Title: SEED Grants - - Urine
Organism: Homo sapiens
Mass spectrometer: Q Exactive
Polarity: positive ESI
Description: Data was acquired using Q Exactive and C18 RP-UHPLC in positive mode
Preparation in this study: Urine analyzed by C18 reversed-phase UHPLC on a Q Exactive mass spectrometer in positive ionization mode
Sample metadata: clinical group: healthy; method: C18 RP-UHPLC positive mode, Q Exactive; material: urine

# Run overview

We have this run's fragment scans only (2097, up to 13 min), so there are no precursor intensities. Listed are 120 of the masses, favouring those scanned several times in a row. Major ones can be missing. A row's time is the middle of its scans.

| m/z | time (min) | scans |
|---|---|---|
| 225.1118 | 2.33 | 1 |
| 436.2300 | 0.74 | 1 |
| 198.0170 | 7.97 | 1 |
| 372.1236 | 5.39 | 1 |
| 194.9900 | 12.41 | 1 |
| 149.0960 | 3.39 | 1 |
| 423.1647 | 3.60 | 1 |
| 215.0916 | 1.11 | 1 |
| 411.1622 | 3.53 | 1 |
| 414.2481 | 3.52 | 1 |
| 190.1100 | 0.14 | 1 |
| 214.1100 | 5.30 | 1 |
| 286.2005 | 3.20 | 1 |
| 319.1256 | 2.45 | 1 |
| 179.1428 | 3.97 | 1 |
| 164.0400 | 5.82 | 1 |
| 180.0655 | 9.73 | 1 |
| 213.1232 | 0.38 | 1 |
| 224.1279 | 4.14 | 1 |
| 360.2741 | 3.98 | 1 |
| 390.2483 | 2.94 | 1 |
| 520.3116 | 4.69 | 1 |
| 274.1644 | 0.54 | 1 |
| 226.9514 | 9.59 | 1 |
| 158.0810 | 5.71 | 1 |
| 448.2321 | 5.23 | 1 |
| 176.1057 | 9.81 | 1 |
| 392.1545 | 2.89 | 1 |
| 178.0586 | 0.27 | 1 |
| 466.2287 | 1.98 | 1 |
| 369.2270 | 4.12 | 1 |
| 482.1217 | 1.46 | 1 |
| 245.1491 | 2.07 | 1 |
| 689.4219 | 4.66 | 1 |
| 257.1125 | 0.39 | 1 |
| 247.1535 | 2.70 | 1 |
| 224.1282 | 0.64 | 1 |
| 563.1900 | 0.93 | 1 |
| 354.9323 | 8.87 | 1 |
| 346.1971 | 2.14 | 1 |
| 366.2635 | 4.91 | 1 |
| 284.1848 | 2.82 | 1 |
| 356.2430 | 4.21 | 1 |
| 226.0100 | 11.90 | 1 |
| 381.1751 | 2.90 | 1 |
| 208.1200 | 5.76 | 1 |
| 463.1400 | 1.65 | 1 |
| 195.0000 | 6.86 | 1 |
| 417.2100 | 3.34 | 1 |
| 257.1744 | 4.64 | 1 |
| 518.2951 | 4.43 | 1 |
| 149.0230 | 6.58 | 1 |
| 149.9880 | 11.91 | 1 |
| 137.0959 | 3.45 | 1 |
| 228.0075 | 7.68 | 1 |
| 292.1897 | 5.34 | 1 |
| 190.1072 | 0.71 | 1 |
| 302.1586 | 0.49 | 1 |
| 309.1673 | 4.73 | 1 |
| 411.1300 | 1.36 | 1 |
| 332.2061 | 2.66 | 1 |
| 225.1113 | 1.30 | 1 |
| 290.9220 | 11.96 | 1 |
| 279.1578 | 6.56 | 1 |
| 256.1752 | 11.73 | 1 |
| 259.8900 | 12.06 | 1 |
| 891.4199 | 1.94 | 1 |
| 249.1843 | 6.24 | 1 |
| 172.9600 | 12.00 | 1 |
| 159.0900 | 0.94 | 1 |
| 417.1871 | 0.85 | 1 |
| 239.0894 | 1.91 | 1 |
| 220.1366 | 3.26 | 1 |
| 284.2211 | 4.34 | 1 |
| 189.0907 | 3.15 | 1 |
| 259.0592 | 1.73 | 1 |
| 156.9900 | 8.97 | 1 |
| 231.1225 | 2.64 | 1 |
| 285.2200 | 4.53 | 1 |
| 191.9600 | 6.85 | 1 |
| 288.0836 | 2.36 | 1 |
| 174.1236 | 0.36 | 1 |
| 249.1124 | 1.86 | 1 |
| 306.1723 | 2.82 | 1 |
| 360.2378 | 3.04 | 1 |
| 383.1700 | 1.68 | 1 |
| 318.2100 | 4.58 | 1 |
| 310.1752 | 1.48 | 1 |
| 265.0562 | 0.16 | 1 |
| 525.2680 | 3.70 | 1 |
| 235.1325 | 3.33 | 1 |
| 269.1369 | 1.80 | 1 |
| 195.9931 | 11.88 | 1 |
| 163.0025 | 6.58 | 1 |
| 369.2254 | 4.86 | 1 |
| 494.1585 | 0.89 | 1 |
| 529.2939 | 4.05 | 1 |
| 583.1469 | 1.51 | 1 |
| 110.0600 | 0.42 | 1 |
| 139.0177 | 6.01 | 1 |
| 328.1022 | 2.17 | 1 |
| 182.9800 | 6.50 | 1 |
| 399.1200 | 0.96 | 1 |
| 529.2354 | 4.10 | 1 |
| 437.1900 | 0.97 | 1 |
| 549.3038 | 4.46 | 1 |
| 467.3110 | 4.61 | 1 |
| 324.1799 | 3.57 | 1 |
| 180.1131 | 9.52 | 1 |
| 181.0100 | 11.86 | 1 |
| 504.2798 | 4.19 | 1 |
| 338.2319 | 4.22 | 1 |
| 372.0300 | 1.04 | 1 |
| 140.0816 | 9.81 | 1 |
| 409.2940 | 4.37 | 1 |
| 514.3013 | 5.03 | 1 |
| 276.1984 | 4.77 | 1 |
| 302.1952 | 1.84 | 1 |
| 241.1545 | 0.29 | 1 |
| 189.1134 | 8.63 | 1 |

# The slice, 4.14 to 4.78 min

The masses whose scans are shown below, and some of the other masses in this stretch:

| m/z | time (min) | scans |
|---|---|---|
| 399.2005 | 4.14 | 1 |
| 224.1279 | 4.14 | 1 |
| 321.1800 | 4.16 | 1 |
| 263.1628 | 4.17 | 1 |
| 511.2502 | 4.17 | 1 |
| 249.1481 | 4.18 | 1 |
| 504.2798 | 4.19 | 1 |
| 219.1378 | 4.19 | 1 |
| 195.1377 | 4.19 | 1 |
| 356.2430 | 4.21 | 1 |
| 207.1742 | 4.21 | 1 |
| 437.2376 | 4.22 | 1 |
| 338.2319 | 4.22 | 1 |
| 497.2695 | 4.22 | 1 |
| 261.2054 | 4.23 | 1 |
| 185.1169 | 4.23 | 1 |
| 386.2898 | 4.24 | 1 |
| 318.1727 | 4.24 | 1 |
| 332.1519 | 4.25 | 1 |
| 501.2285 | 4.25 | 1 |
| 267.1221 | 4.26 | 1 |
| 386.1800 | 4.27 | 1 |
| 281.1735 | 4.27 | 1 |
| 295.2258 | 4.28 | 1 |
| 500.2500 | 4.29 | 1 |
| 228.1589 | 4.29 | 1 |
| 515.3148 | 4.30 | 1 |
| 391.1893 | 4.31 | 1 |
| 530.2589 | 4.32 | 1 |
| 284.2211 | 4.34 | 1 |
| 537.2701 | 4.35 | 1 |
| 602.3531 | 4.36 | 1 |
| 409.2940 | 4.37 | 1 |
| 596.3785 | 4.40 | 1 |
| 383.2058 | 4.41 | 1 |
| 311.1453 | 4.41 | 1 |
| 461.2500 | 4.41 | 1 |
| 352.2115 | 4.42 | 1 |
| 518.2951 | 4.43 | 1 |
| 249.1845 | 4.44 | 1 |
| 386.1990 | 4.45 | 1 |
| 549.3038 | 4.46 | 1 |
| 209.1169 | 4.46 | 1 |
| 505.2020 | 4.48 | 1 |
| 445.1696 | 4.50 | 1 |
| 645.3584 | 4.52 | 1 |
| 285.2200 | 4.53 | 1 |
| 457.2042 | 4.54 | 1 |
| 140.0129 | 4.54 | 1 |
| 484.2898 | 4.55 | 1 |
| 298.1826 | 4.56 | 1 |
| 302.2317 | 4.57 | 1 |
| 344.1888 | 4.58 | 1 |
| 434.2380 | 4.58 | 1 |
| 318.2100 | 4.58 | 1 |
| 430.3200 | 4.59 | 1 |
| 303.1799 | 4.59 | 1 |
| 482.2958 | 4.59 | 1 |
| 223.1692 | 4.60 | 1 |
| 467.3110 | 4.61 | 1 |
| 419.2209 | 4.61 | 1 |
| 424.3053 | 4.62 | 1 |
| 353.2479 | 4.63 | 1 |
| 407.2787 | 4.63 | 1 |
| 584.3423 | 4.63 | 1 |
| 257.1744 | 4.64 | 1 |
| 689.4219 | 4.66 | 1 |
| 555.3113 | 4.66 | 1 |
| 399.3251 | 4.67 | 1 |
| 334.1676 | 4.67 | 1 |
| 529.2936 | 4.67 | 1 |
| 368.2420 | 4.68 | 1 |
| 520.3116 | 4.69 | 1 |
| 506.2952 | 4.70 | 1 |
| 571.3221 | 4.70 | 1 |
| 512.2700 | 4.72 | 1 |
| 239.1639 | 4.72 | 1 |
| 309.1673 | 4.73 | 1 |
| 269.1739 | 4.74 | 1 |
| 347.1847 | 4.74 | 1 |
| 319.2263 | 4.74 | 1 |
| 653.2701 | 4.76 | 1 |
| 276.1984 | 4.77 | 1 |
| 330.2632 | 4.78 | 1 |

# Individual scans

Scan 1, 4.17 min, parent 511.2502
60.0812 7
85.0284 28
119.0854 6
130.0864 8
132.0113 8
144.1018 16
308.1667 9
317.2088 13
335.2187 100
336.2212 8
C24H40NaO10+; most likely C24H40O10 as [M+Na]+. No structure assigned.

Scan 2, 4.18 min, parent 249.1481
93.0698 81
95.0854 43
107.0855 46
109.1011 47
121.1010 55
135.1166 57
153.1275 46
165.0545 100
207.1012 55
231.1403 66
C15H21O3+; most likely C15H20O3 as [M+H]+. No structure assigned.

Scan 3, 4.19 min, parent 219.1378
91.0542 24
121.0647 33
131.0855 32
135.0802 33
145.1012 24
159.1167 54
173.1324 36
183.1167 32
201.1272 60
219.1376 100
Ion formula C14H19O2+; adduct and structure open.

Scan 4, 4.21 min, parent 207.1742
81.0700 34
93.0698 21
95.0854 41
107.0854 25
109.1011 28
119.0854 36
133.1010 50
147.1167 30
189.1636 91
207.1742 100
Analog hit: b-Caryophyllene oxide | C=C1CCC2OC2(C)CCC2C1CC2(C)C | [M+H]+ | delta -14.0157 | -CH2. Likely C14H22O, observed as [M+H]+. Most simply one CH2 fewer (demethylated form or lower homolog), position undetermined. The link is tentative.

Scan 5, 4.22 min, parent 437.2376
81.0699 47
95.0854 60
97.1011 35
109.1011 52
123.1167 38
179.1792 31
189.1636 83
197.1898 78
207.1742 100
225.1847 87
Peaks explained: 225.1847 C14H25O2+, 207.1742 C14H23O+, 197.1898 C13H25O+, 189.1636 C14H21+, 109.1011 C8H13+, 95.0854 C7H11+. C20H37O10+; most likely C20H36O10 as [M+H]+. No structure assigned. Class: Fatty Acyls.

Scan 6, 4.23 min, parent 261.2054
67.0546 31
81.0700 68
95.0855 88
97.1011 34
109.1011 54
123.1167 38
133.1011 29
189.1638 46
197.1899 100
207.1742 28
C14H29O4+; most likely C14H28O4 as [M+H]+. No structure assigned.
Possible structures for C14H28O4 [M+H]+ (probability): 2,14-dihydroxytetradecanoic acid, O=C(O)C(O)CCCCCCCCCCCCO 43%; something else 57%

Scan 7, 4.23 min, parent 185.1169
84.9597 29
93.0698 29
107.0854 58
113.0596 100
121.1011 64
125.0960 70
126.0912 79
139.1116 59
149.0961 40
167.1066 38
Ion formula C10H17O3+; adduct and structure open.

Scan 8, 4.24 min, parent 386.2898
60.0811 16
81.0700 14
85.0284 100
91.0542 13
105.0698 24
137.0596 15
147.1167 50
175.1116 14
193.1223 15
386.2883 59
Fragments are those of a acylcarnitine. Mass fits CAR 14:1;O, C21H39NO5, as [M+H]+. The places of the oxygens and of any double bond are not determined.

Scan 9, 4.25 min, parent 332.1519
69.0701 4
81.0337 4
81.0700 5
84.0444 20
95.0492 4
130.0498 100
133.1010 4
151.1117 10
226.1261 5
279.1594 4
C15H26NO5S+; most likely C15H25NO5S as [M+H]+. No structure assigned. Class: Carboxylic acids and derivatives.

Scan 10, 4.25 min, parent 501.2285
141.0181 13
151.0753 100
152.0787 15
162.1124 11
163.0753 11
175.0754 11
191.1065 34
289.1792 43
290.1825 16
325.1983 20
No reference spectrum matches. Candidate ion formulas, none certain: C19H37N2O13+, score 0.46. Neutral losses: C6H8O6 to 325.1983. Low-mass fragments fit 162.1124 C7H16NO3+.

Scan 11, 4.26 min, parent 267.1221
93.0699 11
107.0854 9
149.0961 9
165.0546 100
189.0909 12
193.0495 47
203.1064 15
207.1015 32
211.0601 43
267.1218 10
Ion formula C14H19O5+; adduct and structure open.

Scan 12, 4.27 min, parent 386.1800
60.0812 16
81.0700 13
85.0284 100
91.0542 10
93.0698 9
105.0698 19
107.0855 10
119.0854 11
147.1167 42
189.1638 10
C18H28NO8+; most likely C18H24O8 as [M+NH4]+. No structure assigned.

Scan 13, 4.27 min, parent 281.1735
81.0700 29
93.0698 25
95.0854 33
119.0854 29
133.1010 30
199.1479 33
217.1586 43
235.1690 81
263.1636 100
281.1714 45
Ion formula C16H25O4+; adduct and structure open.

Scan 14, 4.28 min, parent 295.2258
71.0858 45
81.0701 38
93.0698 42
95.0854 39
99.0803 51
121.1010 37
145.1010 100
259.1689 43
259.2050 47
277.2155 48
Ion formula C18H31O3+; adduct and structure open.

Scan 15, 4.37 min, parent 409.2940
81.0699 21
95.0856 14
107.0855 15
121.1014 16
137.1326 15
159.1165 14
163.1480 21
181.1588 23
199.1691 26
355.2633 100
[M+H]+ of C24H40O5; a weak lead is Muricholic acid, CC(CCC(=O)O)C1CCC2C3C(O)C(O)C4CC(O)CCC4(C)C3CCC12C or something close to it. Class: Steroids and steroid derivatives.

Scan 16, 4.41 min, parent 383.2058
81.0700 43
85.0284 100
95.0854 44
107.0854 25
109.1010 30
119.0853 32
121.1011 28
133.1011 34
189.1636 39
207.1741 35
Tentative composition C20H31O7+.

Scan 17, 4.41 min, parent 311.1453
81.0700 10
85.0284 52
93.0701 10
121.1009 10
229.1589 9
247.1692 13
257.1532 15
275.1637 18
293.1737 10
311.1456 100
Tentative composition C14H24NaO6+. This spectrum alone may not be enough to confirm it.
Possible structures for C14H24O6 [M+Na]+ (probability): 3,10-dihydroxy-4,9-dimethyldodec-6-enedioic acid, CC(CC=CCC(C)C(O)CC(=O)O)C(O)CC(=O)O 12%; something else 88%

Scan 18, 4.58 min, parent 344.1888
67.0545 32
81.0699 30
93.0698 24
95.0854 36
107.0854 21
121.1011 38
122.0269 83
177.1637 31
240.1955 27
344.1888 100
Ion formula C17H30NO4S+; adduct and structure open. Class: Carboxylic acids and derivatives.

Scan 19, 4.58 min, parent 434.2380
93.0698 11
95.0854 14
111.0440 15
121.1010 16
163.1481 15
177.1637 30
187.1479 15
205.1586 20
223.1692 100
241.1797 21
C20H36NO9+; most likely C20H32O9 as [M+NH4]+. No structure assigned.

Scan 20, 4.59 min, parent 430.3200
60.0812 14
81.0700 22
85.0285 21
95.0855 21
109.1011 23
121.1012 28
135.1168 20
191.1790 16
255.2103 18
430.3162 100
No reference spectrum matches. Formula: undetermined. Low-mass fragments fit 121.1012 C9H13+, 109.1011 C8H13+, 95.0855 C7H11+, 85.0285 C4H5O2+, 81.0700 C6H9+.

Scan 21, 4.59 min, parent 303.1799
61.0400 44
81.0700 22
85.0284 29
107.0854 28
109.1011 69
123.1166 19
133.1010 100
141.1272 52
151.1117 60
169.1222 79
C15H27O6+; most likely C15H26O6 as [M+H]+. No structure assigned.

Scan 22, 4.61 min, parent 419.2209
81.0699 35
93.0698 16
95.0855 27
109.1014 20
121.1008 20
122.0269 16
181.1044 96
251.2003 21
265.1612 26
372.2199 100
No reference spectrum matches. Candidate ion formulas, none certain: C19H35N2O6S+, score 0.39. Low-mass fragments fit 121.1008 C9H13+, 109.1014 C8H13+, 95.0855 C7H11+, 93.0698 C7H9+, 81.0699 C6H9+.

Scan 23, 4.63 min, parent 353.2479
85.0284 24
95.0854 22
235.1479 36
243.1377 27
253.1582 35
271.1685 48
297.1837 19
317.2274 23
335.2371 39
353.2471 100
Fragment formulas: 335.2371 C24H31O+, 271.1685 C18H23O2+, 235.1479 C18H19+. Ion formula C24H33O2+; adduct and structure open. Class: Steroids and steroid derivatives.

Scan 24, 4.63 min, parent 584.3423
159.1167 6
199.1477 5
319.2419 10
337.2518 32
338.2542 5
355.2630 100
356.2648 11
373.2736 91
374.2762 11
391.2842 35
Peaks explained: 391.2842 C24H39O4+, 373.2736 C24H37O3+, 355.2630 C24H35O2+, 319.2419 C24H31+, 199.1477 C15H19+, 159.1167 C12H15+. C30H50NO10+; most likely C30H46O10 as [M+NH4]+. No structure assigned.

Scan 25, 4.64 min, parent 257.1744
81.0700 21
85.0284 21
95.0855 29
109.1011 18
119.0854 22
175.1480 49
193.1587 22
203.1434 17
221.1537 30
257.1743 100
Fragments: 221.1537 C14H21O2+, 175.1480 C13H19+. C14H25O4+; most likely C14H24O4 as [M+H]+. No structure assigned. Class: Fatty Acyls.

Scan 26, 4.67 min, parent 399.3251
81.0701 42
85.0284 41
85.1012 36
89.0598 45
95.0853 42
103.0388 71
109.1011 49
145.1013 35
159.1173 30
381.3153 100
Assigned product ions: 381.3153 C27H41O+, 109.1011 C8H13+, 81.0701 C6H9+. Ion formula C27H43O2+; adduct and structure open.

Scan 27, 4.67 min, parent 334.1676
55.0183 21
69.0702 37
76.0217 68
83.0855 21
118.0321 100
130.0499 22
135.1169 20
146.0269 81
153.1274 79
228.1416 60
Assigned ions: 228.1416 C12H22NOS+, 153.1274 C10H17O+, 146.0269 C5H8NO2S+, 118.0321 C4H8NOS+, 76.0217 C2H6NS+, 69.0702 C5H9+. C15H28NO5S+; most likely C15H27NO5S as [M+H]+. No structure assigned. Class: Carboxylic acids and derivatives.
Possible structures for C15H27NO5S [M+H]+ (probability): CCCCCCCC(CC(=O)O)SCC(NC(C)=O)C(=O)O (in silico) 11%; CCCCCCCC(O)CC(=O)SCC(NC(C)=O)C(=O)O (in silico) 4%; something else 85%

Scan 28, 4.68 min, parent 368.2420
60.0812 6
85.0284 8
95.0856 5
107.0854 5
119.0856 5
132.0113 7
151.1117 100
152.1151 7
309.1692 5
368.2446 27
Ion formula C20H34NO5+; adduct and structure open.

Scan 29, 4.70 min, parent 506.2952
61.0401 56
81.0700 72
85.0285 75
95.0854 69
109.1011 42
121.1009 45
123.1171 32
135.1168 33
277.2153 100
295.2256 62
Assigned ions: 295.2256 C18H31O3+, 277.2153 C18H29O2+, 121.1009 C9H13+, 95.0854 C7H11+, 85.0285 C4H5O2+, 81.0700 C6H9+. C24H44NO10+; most likely C24H40O10 as [M+NH4]+. No structure assigned.

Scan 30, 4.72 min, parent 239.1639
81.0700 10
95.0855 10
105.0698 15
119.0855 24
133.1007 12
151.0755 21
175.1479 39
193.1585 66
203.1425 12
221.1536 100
Elutes with scan 25, and the two masses fit one molecule, C14H24O4, as [M+H]+ there and [M+H-H2O]+ here. Going by this scan only: Fragments: 221.1536 C14H21O2+, 193.1585 C13H21O+. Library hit: 3,4-Dimethyl-5-pentyl-2-furanpropanoic acid; C14H22O3; [M+H]+; CCCCCc1oc(CCC(=O)O)c(C)c1C. Belongs to Fatty Acyls.

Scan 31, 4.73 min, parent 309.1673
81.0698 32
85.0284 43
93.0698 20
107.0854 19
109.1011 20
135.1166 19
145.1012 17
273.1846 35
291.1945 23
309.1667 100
Tentative composition C15H26NaO5+.

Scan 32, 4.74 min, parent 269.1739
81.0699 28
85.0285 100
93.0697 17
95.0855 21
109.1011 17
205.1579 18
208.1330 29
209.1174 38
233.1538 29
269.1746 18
Tentative composition C15H25O4+.

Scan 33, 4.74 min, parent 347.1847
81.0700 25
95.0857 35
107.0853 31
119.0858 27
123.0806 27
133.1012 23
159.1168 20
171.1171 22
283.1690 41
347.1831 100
Ion formula C20H27O5+; adduct and structure open.

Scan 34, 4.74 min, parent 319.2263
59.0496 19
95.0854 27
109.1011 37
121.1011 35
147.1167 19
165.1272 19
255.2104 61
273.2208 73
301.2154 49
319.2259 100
Fragments: 273.2208 C19H29O+, 255.2104 C19H27+. Ion formula C20H31O3+; adduct and structure open. Class: Prenol lipids.

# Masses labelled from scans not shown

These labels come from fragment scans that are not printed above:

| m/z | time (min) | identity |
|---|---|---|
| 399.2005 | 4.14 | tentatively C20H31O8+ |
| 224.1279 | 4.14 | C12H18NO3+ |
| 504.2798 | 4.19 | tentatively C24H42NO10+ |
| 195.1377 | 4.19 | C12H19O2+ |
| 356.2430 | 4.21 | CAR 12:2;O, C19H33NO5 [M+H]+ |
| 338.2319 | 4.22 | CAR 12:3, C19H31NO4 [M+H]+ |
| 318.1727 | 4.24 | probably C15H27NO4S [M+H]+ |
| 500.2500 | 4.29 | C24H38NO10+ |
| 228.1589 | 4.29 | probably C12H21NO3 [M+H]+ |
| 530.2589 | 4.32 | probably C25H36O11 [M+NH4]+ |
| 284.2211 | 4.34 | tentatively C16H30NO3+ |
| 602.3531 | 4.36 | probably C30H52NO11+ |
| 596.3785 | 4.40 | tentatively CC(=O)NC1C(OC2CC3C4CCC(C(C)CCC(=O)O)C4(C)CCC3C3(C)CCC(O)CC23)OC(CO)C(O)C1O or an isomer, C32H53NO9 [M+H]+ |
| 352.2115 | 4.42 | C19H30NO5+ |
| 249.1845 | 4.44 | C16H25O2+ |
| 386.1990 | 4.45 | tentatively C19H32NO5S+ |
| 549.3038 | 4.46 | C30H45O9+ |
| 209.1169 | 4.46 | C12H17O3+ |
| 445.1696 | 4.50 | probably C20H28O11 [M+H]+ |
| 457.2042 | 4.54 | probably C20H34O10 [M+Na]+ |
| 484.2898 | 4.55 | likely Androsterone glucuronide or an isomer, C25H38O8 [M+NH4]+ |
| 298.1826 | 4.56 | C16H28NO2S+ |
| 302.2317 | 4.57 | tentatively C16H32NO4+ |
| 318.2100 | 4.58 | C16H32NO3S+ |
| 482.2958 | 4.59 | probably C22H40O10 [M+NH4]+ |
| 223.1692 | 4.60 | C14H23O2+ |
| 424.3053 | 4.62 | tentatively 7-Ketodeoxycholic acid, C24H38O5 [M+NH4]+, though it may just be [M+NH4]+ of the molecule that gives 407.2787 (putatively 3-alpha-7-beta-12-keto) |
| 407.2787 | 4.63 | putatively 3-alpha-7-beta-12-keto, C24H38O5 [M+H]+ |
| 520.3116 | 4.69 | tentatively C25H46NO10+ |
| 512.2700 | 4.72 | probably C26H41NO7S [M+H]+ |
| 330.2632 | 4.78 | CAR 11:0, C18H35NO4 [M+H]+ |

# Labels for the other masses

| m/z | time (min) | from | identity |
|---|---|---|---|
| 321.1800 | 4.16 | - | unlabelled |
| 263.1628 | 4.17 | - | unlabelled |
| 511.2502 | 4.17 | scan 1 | probably C24H40O10 [M+Na]+ |
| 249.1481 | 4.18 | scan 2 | probably C15H20O3 [M+H]+ |
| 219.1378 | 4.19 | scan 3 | C14H19O2+ |
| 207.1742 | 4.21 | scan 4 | probably C14H22O [M+H]+ |
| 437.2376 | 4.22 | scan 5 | probably C20H36O10 [M+H]+ |
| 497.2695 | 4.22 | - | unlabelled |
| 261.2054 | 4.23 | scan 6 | probably C14H28O4 [M+H]+ |
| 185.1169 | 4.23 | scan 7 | C10H17O3+ |
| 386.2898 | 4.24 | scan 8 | CAR 14:1;O, C21H39NO5 [M+H]+ |
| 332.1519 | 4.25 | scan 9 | probably C15H25NO5S [M+H]+ |
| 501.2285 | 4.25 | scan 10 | unlabelled |
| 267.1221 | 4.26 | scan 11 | C14H19O5+ |
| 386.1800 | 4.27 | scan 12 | probably C18H24O8 [M+NH4]+ |
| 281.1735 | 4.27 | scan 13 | C16H25O4+ |
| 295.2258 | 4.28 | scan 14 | C18H31O3+ |
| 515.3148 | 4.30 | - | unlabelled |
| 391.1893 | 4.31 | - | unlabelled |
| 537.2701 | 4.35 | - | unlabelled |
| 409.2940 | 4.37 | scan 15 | tentatively Muricholic acid or an isomer, C24H40O5 [M+H]+ |
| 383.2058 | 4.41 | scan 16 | tentatively C20H31O7+ |
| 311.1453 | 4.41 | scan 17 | tentatively C14H24NaO6+ |
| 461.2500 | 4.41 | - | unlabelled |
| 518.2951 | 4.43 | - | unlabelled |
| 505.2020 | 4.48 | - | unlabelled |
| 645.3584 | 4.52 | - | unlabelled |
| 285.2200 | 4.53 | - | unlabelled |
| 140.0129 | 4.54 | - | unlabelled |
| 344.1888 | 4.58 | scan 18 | C17H30NO4S+ |
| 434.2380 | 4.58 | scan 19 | probably C20H32O9 [M+NH4]+ |
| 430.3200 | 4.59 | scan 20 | unlabelled |
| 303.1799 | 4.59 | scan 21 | probably C15H26O6 [M+H]+ |
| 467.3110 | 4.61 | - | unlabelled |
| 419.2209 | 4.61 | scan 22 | unlabelled |
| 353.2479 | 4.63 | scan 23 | C24H33O2+ |
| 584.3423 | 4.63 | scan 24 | probably C30H46O10 [M+NH4]+ |
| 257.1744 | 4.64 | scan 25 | probably C14H24O4 [M+H]+ |
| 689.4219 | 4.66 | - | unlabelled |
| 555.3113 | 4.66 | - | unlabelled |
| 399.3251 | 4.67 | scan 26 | C27H43O2+ |
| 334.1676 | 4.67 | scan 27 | probably C15H27NO5S [M+H]+ |
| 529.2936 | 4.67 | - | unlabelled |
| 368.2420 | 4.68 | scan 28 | C20H34NO5+ |
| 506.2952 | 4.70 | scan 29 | probably C24H40O10 [M+NH4]+ |
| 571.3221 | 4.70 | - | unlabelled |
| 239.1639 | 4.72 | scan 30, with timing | putatively 3,4-Dimethyl-5-pentyl-2-furanpropanoic acid, C14H22O3 [M+H]+, though it may just be [M+H-H2O]+ of the molecule that gives 257.1744 (C14H24O4) |
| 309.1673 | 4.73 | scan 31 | tentatively C15H26NaO5+ |
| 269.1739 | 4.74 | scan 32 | tentatively C15H25O4+ |
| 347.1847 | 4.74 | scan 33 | C20H27O5+ |
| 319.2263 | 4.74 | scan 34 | C20H31O3+ |
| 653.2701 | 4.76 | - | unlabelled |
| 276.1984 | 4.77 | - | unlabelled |